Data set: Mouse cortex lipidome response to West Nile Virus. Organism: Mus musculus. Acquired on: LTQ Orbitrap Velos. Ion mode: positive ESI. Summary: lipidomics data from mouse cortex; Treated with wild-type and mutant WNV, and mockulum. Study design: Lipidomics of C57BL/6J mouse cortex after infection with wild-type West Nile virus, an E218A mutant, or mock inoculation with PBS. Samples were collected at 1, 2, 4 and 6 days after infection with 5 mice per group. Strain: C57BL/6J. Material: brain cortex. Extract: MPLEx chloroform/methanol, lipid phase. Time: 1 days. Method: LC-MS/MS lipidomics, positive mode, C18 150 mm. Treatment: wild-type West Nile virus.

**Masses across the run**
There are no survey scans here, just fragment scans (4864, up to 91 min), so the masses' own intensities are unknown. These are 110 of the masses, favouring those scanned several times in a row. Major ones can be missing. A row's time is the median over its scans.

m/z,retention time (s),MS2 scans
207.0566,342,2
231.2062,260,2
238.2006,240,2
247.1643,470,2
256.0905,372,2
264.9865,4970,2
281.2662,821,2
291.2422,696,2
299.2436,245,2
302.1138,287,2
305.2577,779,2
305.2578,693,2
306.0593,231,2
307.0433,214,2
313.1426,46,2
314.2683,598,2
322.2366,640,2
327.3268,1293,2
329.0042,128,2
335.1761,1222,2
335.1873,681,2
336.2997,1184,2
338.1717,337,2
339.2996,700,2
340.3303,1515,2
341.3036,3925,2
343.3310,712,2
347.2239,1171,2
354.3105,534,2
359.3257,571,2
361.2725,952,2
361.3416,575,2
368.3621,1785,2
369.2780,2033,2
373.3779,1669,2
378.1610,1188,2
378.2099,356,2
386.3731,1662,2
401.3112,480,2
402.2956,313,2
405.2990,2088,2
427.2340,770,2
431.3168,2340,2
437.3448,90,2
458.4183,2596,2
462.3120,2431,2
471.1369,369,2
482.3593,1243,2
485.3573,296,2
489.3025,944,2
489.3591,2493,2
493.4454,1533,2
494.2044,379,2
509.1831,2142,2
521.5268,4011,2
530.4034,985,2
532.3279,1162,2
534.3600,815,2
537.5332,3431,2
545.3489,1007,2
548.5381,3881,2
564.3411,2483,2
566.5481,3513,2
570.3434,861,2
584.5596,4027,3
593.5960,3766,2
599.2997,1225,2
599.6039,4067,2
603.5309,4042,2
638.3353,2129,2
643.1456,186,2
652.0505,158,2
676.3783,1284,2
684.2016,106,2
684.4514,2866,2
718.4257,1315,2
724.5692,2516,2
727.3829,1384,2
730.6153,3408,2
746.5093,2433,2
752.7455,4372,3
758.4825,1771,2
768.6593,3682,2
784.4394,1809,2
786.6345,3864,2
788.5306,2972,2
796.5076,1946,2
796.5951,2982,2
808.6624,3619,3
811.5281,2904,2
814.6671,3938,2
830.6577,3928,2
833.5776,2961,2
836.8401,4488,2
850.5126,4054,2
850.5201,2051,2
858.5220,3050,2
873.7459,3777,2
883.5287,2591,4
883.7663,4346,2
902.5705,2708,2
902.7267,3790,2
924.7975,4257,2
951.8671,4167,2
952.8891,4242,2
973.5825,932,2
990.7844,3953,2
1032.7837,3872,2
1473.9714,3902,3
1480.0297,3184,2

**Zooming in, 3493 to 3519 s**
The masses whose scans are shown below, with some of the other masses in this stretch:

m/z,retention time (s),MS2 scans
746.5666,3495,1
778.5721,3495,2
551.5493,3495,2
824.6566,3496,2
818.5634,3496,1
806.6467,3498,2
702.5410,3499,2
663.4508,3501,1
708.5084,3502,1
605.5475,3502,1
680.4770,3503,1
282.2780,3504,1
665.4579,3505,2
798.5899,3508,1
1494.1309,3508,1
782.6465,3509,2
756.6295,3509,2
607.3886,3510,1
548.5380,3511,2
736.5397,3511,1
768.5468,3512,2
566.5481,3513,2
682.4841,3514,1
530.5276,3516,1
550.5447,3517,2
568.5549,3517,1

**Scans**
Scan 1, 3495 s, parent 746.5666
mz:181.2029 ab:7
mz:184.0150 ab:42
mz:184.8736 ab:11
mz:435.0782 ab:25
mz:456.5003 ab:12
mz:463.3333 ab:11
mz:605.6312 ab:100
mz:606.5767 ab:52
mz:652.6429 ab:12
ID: Best ion formula, uncertain: C41H81NO8P+. A better scan would help confirm this. Some main peaks are unassigned, so the spectrum may be mixed.

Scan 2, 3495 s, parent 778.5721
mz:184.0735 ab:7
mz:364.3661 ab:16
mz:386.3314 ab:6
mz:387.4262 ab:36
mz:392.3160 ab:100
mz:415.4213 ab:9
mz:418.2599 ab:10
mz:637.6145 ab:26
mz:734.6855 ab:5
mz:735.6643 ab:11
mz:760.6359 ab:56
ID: Best ion formula, uncertain: C45H81NO7P+.

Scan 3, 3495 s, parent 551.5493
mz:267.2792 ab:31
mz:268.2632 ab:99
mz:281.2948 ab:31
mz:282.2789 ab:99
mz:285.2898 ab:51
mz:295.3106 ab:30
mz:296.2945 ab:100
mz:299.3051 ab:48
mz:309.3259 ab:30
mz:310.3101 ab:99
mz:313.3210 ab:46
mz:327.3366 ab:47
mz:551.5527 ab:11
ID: Tentatively N-[2-(hexadecanoylamino)ethyl]heptadecanamide, CCCCCCCCCCCCCCCCC(=O)NCCNC(=O)CCCCCCCCCCCCCCC or a related isomer (C35H70N2O2, [M+H]+). Class: Fatty Acyls.
Fragment ions: 551.5527 precursor | 327.3366 C20H43N2O+ | 313.3210 C19H41N2O+ | 310.3101 C20H40NO+ | 309.3259 C20H41N2+ | 299.3051 C18H39N2O+ | 296.2945 C19H38NO+ | 295.3106 C19H39N2+ | 285.2898 C17H37N2O+ | 282.2789 C18H36NO+ | 281.2948 C18H37N2+ | 268.2632 C17H34NO+ | 267.2792 C17H35N2+

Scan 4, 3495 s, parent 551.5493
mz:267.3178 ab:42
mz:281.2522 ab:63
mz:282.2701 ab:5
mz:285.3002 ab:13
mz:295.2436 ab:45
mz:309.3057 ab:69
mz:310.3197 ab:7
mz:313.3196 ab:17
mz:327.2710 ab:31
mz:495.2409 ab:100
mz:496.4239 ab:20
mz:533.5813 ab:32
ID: Ion formula C35H71N2O2+; adduct and structure open. A better scan would help confirm this.

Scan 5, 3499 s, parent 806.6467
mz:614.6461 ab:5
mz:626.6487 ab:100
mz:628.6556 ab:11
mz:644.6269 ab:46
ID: Ion formula C48H88NO8+; adduct and structure open. A better scan would help confirm this.

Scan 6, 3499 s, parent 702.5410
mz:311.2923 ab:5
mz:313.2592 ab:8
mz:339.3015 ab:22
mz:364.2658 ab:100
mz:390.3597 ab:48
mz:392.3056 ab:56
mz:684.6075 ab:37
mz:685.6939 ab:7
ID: Best ion formula, uncertain: C39H77NO7P+.

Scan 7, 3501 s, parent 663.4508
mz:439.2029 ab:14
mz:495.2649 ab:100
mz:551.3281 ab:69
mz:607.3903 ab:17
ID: Likely Tris(2,4-di-tert-butylphenyl)phosphate, CC(C)(C)c1ccc(OP(=O)(Oc2ccc(C(C)(C)C)cc2C(C)(C)C)Oc2ccc(C(C)(C)C)cc2C(C)(C)C)c(C(C)(C)C)c1 (C42H63O4P, [M+H]+).
Fragment ions: 607.3903 C38H56O4P+ (C4H8 lost) | 551.3281 C34H48O4P+ | 495.2649 C30H40O4P+ | 439.2029 C26H32O4P+
Possible structures for C42H63O4P [M+H]+ (probability): Tris(2,4-di-tert-butylphenyl)phosphate, CC(C)(C)c1ccc(OP(=O)(Oc2ccc(C(C)(C)C)cc2C(C)(C)C)Oc2ccc(C(C)(C)C)cc2C(C)(C)C)c(C(C)(C)C)c1, p=0.80 | tris(3,5-ditert-butylphenyl) phosphate, CC(C)(C)c1cc(OP(=O)(Oc2cc(C(C)(C)C)cc(C(C)(C)C)c2)Oc2cc(C(C)(C)C)cc(C(C)(C)C)c2)cc(C(C)(C)C)c1, p=0.04 | something else, p=0.16

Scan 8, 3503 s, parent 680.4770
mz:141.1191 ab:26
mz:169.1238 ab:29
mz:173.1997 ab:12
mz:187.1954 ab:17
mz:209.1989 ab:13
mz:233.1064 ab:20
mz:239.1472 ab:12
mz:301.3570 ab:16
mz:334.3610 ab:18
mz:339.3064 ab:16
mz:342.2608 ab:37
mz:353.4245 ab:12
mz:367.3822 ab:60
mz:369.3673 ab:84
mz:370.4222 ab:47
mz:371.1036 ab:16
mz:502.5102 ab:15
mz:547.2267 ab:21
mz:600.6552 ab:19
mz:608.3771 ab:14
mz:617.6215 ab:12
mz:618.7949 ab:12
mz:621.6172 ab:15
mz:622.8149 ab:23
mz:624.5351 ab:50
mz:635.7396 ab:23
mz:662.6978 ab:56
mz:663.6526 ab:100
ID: Best ion formula, uncertain: C42H67NO4P+. This ion alone may not settle the call.

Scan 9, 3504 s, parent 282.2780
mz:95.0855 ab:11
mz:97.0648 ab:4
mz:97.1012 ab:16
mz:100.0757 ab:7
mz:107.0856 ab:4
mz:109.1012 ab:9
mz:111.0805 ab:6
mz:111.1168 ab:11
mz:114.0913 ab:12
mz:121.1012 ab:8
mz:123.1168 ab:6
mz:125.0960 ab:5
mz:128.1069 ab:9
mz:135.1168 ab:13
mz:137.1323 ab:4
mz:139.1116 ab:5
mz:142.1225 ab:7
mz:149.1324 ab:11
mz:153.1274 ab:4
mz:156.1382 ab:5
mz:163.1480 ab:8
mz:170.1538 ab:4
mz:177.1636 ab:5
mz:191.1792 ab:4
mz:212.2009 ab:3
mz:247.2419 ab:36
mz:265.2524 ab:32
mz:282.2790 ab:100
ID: A weak lead: FA 18:1 amide, C18H35NO, [M+H]+.
Fragment ions: 282.2790 precursor | 265.2524 C18H33O+ (NH3 lost) | 247.2419 C18H31+ (H2O + NH3 lost) | 212.2009 C13H26NO+ (C5H10 lost) | 170.1538 C10H20NO+ | 156.1382 C9H18NO+ | 153.1274 C10H17O+ | 149.1324 C11H17+ | 142.1225 C8H16NO+ | 139.1116 C9H15O+ | 137.1323 C10H17+ | 135.1168 C10H15+ | 128.1069 C7H14NO+ | 125.0960 C8H13O+ | 123.1168 C9H15+ | 121.1012 C9H13+ | 114.0913 C6H12NO+ | 111.1168 C8H15+ | 111.0805 C7H11O+ | 109.1012 C8H13+ | 107.0856 C8H11+ | 100.0757 C5H10NO+ | 97.1012 C7H13+ | 97.0648 C6H9O+ | 95.0855 C7H11+

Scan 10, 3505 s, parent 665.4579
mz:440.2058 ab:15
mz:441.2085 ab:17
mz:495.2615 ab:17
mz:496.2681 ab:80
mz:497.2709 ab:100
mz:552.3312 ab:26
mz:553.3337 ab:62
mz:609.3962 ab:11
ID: Best ion formula, uncertain: C42H64O4P+. The selected precursor is its M+2 isotope peak.

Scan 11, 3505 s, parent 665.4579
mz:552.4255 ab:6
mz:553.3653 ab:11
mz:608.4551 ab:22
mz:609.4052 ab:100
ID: Tentatively Tris(2,4-di-tert-butylphenyl)phosphate, CC(C)(C)c1ccc(OP(=O)(Oc2ccc(C(C)(C)C)cc2C(C)(C)C)Oc2ccc(C(C)(C)C)cc2C(C)(C)C)c(C(C)(C)C)c1 (C42H63O4P, [M+H]+). The selected precursor is its M+2 isotope peak.

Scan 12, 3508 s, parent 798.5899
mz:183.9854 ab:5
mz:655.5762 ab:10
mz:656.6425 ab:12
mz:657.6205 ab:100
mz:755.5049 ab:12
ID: Best ion formula, uncertain: C45H83NO8P+. The selected precursor is its M+2 isotope peak.

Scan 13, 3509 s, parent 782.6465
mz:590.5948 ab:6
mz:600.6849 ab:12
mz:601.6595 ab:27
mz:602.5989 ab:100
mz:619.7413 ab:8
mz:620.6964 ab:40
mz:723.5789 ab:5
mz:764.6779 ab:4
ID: Best ion formula, uncertain: C46H88NO8+. A better scan would help confirm this.
Fragment ions: 723.5789 C43H79O8+ (C3H9N lost)

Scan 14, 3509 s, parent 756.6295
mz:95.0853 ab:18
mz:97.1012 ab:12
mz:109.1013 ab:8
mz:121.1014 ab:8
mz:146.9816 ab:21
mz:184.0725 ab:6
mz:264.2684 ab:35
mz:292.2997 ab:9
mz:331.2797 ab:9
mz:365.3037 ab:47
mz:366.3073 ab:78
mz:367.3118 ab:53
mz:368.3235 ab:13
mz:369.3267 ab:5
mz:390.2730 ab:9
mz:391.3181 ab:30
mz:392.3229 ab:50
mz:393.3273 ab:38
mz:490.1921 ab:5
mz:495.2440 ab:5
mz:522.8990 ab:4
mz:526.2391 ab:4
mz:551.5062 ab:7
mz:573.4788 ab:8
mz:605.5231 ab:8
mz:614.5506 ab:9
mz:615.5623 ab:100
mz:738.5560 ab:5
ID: HexCer 18:1;O2/20:0, C44H85NO8, [M+H]+; hexosylceramide by its class-specific fragments.
Fragment ions: 365.3037 C23H41O3+ | 292.2997 C20H38N+ | 264.2684 C18H34N+ | 121.1014 C9H13+ | 109.1013 C8H13+ | 97.1012 C7H13+ | 95.0853 C7H11+

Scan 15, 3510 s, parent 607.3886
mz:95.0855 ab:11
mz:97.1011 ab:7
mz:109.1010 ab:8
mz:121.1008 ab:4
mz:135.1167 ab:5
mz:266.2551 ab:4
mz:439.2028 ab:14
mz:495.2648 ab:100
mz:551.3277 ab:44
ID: Likely formula C38H55O4P ([M+H]+, ion C38H56O4P+).
Fragment ions: 551.3277 C34H48O4P+ (C4H8 lost) | 495.2648 C30H40O4P+ | 439.2028 C26H32O4P+ | 135.1167 C10H15+ | 121.1008 C9H13+ | 109.1010 C8H13+ | 97.1011 C7H13+ | 95.0855 C7H11+
Possible structures for C38H55O4P [M+H]+ (probability): CC(C)(C)c1ccc(OP(=O)(Oc2ccc(C(C)(C)C)cc2C(C)(C)C)Oc2ccc(C(C)(C)C)cc2C(C)(C)C)cc1 (in silico), p=0.15 | (2-tert-butylphenyl) bis(2,4-ditert-butylphenyl) phosphate, CC(C)(C)c1ccc(OP(=O)(Oc2ccccc2C(C)(C)C)Oc2ccc(C(C)(C)C)cc2C(C)(C)C)c(C(C)(C)C)c1, p=0.06 | something else, p=0.79

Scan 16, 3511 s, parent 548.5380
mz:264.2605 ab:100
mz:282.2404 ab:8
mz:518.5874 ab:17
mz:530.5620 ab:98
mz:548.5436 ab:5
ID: Ion formula C36H70NO2+; adduct and structure open. A better scan would help confirm this. Some main peaks are unassigned, so the spectrum may be mixed.

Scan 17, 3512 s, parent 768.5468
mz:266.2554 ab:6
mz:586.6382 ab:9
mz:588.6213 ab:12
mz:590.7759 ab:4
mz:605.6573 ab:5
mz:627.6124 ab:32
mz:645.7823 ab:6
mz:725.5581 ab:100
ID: Ion formula C41H80NNaO8P+; adduct and structure open. A better scan would help confirm this. Some main peaks are unassigned, so the spectrum may be mixed.

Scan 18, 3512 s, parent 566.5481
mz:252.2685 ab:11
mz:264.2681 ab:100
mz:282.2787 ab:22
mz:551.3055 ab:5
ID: The fragments point to ceramide: Cer 18:1;O2/18:0, C36H71NO3, [M+H]+.
Fragment ions: 282.2787 C18H36NO+ | 264.2681 C18H34N+ | 252.2685 C17H34N+

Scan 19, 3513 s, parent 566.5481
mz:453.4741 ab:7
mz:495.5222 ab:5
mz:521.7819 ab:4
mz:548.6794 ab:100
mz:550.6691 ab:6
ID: Ion formula C36H72NO3+; adduct and structure open. A better scan would help confirm this. Some main peaks are unassigned, so the spectrum may be mixed.

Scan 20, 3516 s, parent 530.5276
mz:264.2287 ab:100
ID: Best ion formula, uncertain: C36H68NO+. A better scan would help confirm this. Some main peaks are unassigned, so the spectrum may be mixed.

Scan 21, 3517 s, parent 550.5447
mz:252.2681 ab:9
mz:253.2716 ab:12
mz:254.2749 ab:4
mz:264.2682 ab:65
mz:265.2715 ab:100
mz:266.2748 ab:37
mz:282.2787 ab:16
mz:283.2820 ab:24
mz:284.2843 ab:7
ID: Ion formula C36H70NO2+; adduct and structure open. The selected precursor is its M+2 isotope peak.

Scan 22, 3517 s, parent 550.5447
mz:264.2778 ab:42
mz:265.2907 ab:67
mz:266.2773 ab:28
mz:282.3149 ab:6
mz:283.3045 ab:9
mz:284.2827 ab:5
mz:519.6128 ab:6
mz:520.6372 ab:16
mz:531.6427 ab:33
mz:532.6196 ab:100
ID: Best ion formula, uncertain: C36H70NO2+. The selected precursor is its M+2 isotope peak.

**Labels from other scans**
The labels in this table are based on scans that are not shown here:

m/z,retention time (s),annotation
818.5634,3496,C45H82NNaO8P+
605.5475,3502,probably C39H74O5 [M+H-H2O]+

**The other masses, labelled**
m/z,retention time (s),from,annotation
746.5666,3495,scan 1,tentatively C41H81NO8P+ (the spectrum may be mixed)
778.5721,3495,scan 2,tentatively C45H81NO7P+
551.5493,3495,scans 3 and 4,"tentatively N-[2-(hexadecanoylamino)ethyl]heptadecanamide or an isomer, C35H70N2O2 [M+H]+, usually a lab contaminant"
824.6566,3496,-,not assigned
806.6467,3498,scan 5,probably C48H88NO8+
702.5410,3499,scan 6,tentatively C39H77NO7P+
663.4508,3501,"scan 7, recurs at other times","likely Tris(2,4-di-tert-butylphenyl)phosphate, C42H63O4P [M+H]+, usually a lab contaminant (perhaps background, or a peak's tail)"
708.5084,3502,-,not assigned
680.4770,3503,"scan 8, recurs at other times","tentatively C42H67NO4P+ (perhaps background, or a peak's tail)"
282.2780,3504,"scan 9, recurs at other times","tentatively FA 18:1 amide, C18H35NO [M+H]+, usually a lab contaminant (perhaps background, or a peak's tail)"
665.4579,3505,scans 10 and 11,perhaps an isotope peak of C42H64O4P+
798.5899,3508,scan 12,perhaps an isotope peak of C45H83NO8P+
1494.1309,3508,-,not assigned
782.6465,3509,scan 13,tentatively C46H88NO8+
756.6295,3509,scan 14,"HexCer 18:1;O2/20:0, C44H85NO8 [M+H]+"
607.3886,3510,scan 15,probably C38H55O4P [M+H]+
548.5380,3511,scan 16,probably C36H70NO2+ (the spectrum may be mixed)
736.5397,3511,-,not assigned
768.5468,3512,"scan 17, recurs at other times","probably C41H80NNaO8P+ (the spectrum may be mixed) (perhaps background, or a peak's tail)"
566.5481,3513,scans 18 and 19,"Cer 18:1;O2/18:0, C36H71NO3 [M+H]+"
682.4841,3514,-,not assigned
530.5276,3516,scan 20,tentatively C36H68NO+ (the spectrum may be mixed)
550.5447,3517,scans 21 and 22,perhaps an isotope peak of C36H70NO2+
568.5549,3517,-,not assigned